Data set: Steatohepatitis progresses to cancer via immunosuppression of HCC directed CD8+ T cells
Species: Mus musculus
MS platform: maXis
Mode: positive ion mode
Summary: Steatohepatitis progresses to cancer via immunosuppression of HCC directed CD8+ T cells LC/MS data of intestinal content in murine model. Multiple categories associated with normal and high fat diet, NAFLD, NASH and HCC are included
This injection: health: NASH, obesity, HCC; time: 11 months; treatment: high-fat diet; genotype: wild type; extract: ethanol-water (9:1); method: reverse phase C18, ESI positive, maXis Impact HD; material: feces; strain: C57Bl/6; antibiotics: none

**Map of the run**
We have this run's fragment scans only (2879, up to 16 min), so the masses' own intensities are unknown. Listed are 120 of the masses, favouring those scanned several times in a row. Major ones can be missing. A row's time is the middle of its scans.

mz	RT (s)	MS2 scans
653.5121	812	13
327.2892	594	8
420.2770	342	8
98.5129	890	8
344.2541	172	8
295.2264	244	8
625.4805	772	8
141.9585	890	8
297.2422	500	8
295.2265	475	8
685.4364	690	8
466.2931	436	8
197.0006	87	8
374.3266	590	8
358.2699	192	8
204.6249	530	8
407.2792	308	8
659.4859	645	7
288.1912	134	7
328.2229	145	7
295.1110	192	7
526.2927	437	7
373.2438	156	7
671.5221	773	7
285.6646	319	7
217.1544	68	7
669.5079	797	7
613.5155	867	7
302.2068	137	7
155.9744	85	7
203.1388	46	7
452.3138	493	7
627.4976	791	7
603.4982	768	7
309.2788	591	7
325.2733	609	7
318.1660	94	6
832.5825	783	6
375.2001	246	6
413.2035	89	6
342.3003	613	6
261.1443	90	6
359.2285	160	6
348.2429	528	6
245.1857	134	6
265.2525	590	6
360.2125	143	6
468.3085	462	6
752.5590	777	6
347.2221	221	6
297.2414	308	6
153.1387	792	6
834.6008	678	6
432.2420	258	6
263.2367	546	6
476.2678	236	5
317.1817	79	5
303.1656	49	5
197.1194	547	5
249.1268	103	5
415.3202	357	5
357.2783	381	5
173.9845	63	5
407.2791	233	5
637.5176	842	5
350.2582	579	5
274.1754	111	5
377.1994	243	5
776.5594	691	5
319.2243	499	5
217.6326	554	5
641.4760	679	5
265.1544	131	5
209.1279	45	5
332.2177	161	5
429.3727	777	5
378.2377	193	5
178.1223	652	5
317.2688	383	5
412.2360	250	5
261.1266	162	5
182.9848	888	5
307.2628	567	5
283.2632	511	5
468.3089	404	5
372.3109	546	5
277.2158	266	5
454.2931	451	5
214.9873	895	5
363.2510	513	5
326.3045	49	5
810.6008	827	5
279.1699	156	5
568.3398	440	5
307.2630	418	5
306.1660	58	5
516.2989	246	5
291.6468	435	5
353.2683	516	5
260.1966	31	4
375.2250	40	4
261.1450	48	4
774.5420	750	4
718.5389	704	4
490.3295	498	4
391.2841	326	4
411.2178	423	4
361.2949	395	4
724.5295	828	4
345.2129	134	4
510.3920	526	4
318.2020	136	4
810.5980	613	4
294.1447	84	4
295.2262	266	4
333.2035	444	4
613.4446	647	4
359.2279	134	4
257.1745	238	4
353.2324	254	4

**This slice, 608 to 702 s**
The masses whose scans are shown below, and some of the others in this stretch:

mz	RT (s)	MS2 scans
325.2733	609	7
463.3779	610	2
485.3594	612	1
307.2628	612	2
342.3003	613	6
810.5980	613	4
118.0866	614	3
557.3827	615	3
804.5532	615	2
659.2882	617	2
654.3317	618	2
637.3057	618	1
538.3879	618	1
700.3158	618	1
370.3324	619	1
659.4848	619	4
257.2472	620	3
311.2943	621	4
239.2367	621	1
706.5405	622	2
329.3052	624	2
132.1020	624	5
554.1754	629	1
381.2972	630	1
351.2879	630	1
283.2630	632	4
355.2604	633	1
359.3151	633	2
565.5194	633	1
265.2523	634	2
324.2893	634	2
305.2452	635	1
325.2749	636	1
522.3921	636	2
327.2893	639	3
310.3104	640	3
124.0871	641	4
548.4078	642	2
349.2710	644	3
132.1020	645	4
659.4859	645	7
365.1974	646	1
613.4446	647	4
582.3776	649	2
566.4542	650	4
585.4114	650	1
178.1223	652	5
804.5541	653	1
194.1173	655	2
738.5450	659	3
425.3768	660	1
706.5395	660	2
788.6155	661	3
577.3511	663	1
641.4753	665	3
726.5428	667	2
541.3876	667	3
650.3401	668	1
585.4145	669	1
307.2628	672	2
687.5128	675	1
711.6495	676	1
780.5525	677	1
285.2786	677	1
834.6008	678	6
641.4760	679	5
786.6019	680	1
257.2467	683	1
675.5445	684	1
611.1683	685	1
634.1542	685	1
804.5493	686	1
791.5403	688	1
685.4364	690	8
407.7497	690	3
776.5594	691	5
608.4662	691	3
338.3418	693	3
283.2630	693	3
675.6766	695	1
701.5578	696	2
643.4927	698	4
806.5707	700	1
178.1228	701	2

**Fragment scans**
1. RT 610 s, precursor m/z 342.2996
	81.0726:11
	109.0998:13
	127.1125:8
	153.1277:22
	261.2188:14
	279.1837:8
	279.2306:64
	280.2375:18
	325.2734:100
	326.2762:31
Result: The ion is C20H40NO3+.

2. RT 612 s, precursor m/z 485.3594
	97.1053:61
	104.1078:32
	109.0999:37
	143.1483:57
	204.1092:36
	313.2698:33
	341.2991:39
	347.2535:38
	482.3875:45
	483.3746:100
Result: Small ions: 104.1078 C5H14NO+. Often a marker: 104.1078 (choline); isomers are possible.

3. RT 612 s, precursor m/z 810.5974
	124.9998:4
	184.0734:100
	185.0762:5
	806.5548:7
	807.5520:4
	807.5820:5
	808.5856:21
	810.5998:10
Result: Level 3: PC 38:4 | C46H84NO8P | [M+H]+. Sum composition; the individual chains are not resolved.
Fragment ions: 124.9998 C2H6O4P+; 184.0734 C5H15NO4P+; 810.5998 C46H85NO8P+ precursor

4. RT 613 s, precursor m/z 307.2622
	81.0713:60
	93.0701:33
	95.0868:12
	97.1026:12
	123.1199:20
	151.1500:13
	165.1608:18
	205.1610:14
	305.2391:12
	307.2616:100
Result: Small ions: 93.0701 C7H9+.

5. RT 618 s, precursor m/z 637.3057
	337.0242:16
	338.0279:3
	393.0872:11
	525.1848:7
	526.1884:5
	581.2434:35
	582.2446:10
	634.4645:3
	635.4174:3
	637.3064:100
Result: Tentative composition C33H51O8P2+. (p = 0.58).
Possible structures for C33H50O8P2 [M+H]+ (probability): CC(C)(C)c1ccc(OP2(=O)OCC3(CO2)COP(=O)(Oc2ccc(C(C)(C)C)cc2C(C)(C)C)OC3)c(C(C)(C)C)c1, p=0.47; other, p=0.53
Fragment ions: 337.0242 C11H15O8P2+; 393.0872 C15H23O8P2+; 526.1884 C25H36O8P2+•; 581.2434 C29H43O8P2+ (loss of C4H8); 637.3064 C33H51O8P2+ precursor

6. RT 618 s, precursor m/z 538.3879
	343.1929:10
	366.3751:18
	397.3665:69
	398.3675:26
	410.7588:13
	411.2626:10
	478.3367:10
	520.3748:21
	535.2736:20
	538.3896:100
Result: Tentative composition C27H57NO7P+. (p = 0.88). Likely class: Glycerophospholipids.
Fragment ions: 366.3751 C24H48NO+; 397.3665 C25H49O3+; 520.3748 C27H55NO6P+ (loss of H2O); 538.3896 C27H57NO7P+ precursor

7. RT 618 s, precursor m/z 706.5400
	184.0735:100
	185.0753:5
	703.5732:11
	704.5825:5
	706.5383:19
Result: Level 3: PC 30:0 | C38H76NO8P | [M+H]+.
Fragment ions: 184.0735 C5H15NO4P+; 706.5383 C38H77NO8P+ precursor

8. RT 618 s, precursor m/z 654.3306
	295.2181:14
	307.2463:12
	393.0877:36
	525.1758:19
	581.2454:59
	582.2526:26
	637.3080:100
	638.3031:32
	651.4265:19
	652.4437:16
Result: Tentative composition C33H54NO8P2+. The call may need more than this one scan. (p = 0.54).
Fragment ions: 393.0877 C15H23O8P2+; 581.2454 C29H43O8P2+ (loss of C4H11N); 582.2526 C29H44O8P2+•; 637.3080 C33H51O8P2+ (loss of NH3); 638.3031 C32H50NO8P2+ (loss of CH4)

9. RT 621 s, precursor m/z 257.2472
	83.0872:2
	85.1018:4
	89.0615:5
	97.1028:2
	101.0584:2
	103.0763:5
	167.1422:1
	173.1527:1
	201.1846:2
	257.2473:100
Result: C16H33O2+; most likely C16H32O2 as [M+H]+. No structure assigned.

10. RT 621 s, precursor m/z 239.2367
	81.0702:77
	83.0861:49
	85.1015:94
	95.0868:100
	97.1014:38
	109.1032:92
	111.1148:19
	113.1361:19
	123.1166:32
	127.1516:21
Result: The ion is C16H31O+. This scan alone may not settle the call.

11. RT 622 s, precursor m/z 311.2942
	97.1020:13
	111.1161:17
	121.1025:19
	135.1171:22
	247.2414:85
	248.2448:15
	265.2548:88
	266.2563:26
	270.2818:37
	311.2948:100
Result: The ion is C20H39O2+. This scan alone may not settle the call.

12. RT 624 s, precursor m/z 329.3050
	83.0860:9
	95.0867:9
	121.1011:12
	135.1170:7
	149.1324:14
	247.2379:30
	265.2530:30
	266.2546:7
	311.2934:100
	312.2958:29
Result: The ion is C20H41O3+. This scan alone may not settle the call. (p = 0.97).
Fragment ions: 83.0860 C6H11+; 121.1011 C9H13+; 135.1170 C10H15+; 149.1324 C11H17+; 265.2530 C18H33O+; 311.2934 C20H39O2+ (loss of H2O)

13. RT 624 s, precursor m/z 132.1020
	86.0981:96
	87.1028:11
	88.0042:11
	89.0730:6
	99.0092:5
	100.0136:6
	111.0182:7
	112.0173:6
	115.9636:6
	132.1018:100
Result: The ion is C6H14NO2+. This scan alone may not settle the call.

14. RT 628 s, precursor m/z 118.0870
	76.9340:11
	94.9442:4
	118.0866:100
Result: Tentative composition C5H12NO2+.

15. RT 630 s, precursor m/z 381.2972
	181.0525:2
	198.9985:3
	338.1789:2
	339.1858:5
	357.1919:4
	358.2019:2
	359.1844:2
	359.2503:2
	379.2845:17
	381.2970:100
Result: Tentative composition C21H42NaO4+. This scan alone may not settle the call.

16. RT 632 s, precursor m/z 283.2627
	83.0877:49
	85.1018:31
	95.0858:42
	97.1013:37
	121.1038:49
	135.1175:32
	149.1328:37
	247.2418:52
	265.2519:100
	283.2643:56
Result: The ion is C18H35O2+. This scan alone may not settle the call.

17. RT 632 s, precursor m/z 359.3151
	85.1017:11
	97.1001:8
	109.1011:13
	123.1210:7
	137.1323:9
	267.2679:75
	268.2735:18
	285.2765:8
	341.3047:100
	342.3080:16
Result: Likely the lipid MG 18:0 (C21H42O4, [M+H]+). (p = 0.76).
Fragment ions: 85.1017 C6H13+; 109.1011 C8H13+; 137.1323 C10H17+; 267.2679 C18H35O+ (loss of C3H8O3); 341.3047 C21H41O3+ (loss of H2O)

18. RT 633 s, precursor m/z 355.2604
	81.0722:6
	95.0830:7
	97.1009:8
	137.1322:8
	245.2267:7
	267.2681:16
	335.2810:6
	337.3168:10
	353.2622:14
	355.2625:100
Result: The ion is C22H36NaO2+. Another ion of the same compound would help confirm this.

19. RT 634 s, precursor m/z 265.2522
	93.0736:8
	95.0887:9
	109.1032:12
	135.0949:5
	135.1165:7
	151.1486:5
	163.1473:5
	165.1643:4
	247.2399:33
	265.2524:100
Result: The ion is C18H33O+. This scan alone may not settle the call.

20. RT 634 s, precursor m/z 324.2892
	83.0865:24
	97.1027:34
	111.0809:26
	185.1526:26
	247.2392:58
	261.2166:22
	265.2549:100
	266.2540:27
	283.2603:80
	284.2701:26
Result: The ion is C20H38NO2+. This scan alone may not settle the call.

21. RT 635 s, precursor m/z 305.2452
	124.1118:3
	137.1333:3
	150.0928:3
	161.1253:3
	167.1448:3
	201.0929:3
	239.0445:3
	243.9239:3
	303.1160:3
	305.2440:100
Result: The ion is C18H34NaO2+. Another ion of the same compound would help confirm this.

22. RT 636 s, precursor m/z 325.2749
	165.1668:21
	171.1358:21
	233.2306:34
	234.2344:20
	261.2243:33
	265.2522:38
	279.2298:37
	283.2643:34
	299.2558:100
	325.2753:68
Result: The ion is C20H37O3+. This scan alone may not settle the call.

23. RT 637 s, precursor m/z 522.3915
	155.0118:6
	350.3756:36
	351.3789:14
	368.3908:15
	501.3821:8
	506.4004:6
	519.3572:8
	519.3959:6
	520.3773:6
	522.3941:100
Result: Tentative composition C27H57NO6P+.

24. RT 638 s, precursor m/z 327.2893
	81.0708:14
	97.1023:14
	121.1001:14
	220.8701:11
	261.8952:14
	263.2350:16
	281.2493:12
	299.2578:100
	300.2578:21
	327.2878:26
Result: Tentative composition C20H39O3+.

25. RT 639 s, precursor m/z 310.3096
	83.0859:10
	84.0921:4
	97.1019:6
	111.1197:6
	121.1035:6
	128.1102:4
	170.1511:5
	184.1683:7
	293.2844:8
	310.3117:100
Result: The ion is C20H40NO+.

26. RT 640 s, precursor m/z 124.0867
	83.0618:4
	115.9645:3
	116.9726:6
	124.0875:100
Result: The ion is C6H10N3+. This scan alone may not settle the call.

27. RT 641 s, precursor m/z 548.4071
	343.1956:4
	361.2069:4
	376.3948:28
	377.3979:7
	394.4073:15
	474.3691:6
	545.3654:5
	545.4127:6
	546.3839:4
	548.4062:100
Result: Tentative composition C29H59NO6P+. This scan alone may not settle the call.

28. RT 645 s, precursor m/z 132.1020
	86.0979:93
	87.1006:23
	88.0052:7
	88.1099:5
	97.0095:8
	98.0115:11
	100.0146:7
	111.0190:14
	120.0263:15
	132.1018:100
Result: The ion is C6H14NO2+. This scan alone may not settle the call.

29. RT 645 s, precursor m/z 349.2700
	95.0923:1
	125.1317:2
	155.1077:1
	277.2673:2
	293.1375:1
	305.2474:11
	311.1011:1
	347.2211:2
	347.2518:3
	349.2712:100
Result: Tentative composition C20H38NaO3+. Another ion of the same compound would help confirm this.

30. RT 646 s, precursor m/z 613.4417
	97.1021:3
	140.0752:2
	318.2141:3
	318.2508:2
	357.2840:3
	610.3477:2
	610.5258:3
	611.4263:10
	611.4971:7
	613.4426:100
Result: Tentative composition C36H62NaO6+. Another ion of the same compound would help confirm this.

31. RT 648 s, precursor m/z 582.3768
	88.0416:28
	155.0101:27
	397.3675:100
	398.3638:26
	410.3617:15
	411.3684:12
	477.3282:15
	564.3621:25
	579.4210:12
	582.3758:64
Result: Likely the lipid LPS 22:0 (C28H56NO9P, [M+H]+). (p = 0.79).
Fragment ions: 155.0101 C3H8O5P+; 397.3675 C25H49O3+; 398.3638 C24H48NO3+; 410.3617 C25H48NO3+; 582.3758 C28H57NO9P+ precursor

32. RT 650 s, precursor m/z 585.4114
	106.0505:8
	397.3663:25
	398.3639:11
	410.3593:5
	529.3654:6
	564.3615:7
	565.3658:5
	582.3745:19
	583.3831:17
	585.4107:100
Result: Small ions: 106.0505 C3H8NO3+.

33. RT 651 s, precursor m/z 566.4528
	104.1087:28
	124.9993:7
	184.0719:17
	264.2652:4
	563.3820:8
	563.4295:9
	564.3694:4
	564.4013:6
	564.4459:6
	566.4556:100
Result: Tentative composition C30H65NO6P+.

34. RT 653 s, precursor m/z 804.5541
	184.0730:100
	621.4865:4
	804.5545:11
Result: [M+H]+ of PC 38:7, C46H78NO8P. (p = 0.94).
Fragment ions: 184.0730 C5H15NO4P+; 804.5545 C46H79NO8P+ precursor

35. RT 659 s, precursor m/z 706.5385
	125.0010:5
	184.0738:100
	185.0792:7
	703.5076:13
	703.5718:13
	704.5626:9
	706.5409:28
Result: PC 30:0, C38H76NO8P, [M+H]+; phosphatidylcholine by its class-specific fragments. Only the total of carbons and double bonds is known.
Fragment ions: 184.0738 C5H15NO4P+; 706.5409 C38H77NO8P+ precursor

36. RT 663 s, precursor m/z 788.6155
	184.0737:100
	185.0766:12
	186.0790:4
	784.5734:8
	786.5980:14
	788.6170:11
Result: phosphatidylcholine; PC 36:1; C44H86NO8P; [M+H]+.
Fragment ions: 184.0737 C5H15NO4P+; 788.6170 C44H87NO8P+ precursor

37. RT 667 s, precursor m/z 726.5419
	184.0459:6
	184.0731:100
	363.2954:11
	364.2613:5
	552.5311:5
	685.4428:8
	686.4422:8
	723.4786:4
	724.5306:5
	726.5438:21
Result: Tentative composition C41H77NO7P+. This scan alone may not settle the call. (p = 0.70).
Fragment ions: 184.0731 C5H15NO4P+; 364.2613 C18H39NO4P+; 726.5438 C41H77NO7P+ precursor

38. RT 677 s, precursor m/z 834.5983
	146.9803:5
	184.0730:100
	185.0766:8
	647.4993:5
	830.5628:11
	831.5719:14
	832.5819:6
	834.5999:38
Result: [M+H]+ of PC 40:6, C48H84NO8P. (p = 0.94).
Fragment ions: 184.0730 C5H15NO4P+; 647.4993 C36H72O7P+; 834.5999 C48H85NO8P+ precursor

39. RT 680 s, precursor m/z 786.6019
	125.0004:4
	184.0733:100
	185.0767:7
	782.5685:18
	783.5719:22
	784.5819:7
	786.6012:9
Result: The ion is C44H85NO8P+. (p = 0.98). Likely class: Glycerophospholipids. This scan alone may not settle the call.
Fragment ions: 125.0004 C2H6O4P+; 184.0733 C5H15NO4P+; 786.6012 C44H85NO8P+ precursor

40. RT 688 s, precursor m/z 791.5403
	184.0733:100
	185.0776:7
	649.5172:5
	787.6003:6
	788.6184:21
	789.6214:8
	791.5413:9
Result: Tentative composition C45H77NO8P+.

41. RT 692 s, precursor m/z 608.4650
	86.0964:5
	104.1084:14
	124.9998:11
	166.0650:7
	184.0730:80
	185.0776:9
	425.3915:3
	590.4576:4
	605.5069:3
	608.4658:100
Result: LPC 24:0, C32H66NO7P, [M+H]+; lysophosphatidylcholine by its class-specific fragments.
Fragment ions: 86.0964 C5H12N+; 124.9998 C2H6O4P+; 166.0650 C12H8N+; 184.0730 C5H15NO4P+; 590.4576 C32H65NO6P+ (loss of H2O); 608.4658 C32H67NO7P+ precursor

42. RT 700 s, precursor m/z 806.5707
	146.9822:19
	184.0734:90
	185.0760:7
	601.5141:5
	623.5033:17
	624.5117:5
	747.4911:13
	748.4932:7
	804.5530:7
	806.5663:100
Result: C46H81NO8P+; most likely C46H80NO8P as [M+H]+. No structure assigned. (p = 0.90). Likely class: Glycerophospholipids.
Fragment ions: 184.0734 C5H15NO4P+; 748.4932 C42H71NO8P+ (loss of C4H10); 806.5663 C46H81NO8P+ precursor

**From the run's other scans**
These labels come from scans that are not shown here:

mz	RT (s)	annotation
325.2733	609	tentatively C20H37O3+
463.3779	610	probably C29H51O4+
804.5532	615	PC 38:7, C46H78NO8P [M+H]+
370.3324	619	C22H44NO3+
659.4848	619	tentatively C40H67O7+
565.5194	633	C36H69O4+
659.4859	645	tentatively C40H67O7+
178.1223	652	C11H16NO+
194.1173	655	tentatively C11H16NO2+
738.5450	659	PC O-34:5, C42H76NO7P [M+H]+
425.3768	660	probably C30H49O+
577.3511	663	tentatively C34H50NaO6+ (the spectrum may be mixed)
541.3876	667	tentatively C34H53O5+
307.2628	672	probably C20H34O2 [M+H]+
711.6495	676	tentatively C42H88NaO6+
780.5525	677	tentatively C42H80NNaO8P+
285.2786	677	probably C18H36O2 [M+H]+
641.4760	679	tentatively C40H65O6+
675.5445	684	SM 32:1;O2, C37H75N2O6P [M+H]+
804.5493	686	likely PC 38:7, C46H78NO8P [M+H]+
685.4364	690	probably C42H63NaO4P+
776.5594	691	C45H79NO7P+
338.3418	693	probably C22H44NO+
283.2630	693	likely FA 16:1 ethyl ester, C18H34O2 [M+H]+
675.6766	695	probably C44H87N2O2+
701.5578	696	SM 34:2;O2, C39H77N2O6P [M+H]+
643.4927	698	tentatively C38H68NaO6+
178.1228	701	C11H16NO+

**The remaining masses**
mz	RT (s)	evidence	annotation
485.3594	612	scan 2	unlabelled
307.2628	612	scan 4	unlabelled
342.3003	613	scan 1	probably C20H40NO3+
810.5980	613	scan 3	PC 38:4, C46H84NO8P [M+H]+
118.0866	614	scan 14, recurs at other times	tentatively C5H12NO2+ (perhaps background, or a peak's tail)
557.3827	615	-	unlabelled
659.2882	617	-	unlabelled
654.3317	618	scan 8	tentatively C33H54NO8P2+
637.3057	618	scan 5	tentatively C33H51O8P2+
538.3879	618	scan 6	tentatively C27H57NO7P+
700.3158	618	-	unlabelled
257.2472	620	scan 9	probably C16H32O2 [M+H]+
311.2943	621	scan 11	probably C20H39O2+
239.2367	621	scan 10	probably C16H31O+
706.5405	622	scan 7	PC 30:0, C38H76NO8P [M+H]+
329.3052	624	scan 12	probably C20H41O3+
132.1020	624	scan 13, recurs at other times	probably C6H14NO2+ (perhaps background, or a peak's tail)
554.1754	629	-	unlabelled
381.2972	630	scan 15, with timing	probably [M+Na]+ of the molecule that gives 359.3151 (likely MG 18:0)
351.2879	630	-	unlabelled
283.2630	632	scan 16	probably C18H35O2+
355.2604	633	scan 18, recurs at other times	probably C22H36NaO2+ (perhaps background, or a peak's tail)
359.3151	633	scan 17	likely MG 18:0, C21H42O4 [M+H]+
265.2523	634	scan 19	probably C18H33O+
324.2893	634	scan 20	probably C20H38NO2+
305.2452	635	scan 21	probably C18H34NaO2+
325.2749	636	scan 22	probably C20H37O3+
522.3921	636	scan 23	tentatively C27H57NO6P+
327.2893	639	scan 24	tentatively C20H39O3+
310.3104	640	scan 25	probably C20H40NO+
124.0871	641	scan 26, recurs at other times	probably C6H10N3+ (perhaps background, or a peak's tail)
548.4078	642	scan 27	tentatively C29H59NO6P+
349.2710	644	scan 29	tentatively C20H38NaO3+
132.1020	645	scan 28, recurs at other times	probably C6H14NO2+ (perhaps background, or a peak's tail)
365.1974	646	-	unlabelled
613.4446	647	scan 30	tentatively C36H62NaO6+
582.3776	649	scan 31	likely LPS 22:0, C28H56NO9P [M+H]+
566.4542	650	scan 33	tentatively C30H65NO6P+
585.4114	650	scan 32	unlabelled
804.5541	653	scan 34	PC 38:7, C46H78NO8P [M+H]+
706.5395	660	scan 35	PC 30:0, C38H76NO8P [M+H]+
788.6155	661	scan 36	PC 36:1, C44H86NO8P [M+H]+
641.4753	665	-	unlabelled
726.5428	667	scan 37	tentatively C41H77NO7P+
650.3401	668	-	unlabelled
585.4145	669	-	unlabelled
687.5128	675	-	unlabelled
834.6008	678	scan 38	PC 40:6, C48H84NO8P [M+H]+
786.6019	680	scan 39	probably C44H85NO8P+
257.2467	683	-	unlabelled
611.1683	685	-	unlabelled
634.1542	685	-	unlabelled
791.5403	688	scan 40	perhaps an isotope peak of C45H77NO8P+
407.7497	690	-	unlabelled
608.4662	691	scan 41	LPC 24:0, C32H66NO7P [M+H]+
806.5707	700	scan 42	probably C46H80NO8P [M+H]+

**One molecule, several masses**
- At 633 s, 2 masses probably come from one molecule, likely MG 18:0 (C21H42O4): 359.3151 [M+H]+ and 381.2972 [M+Na]+.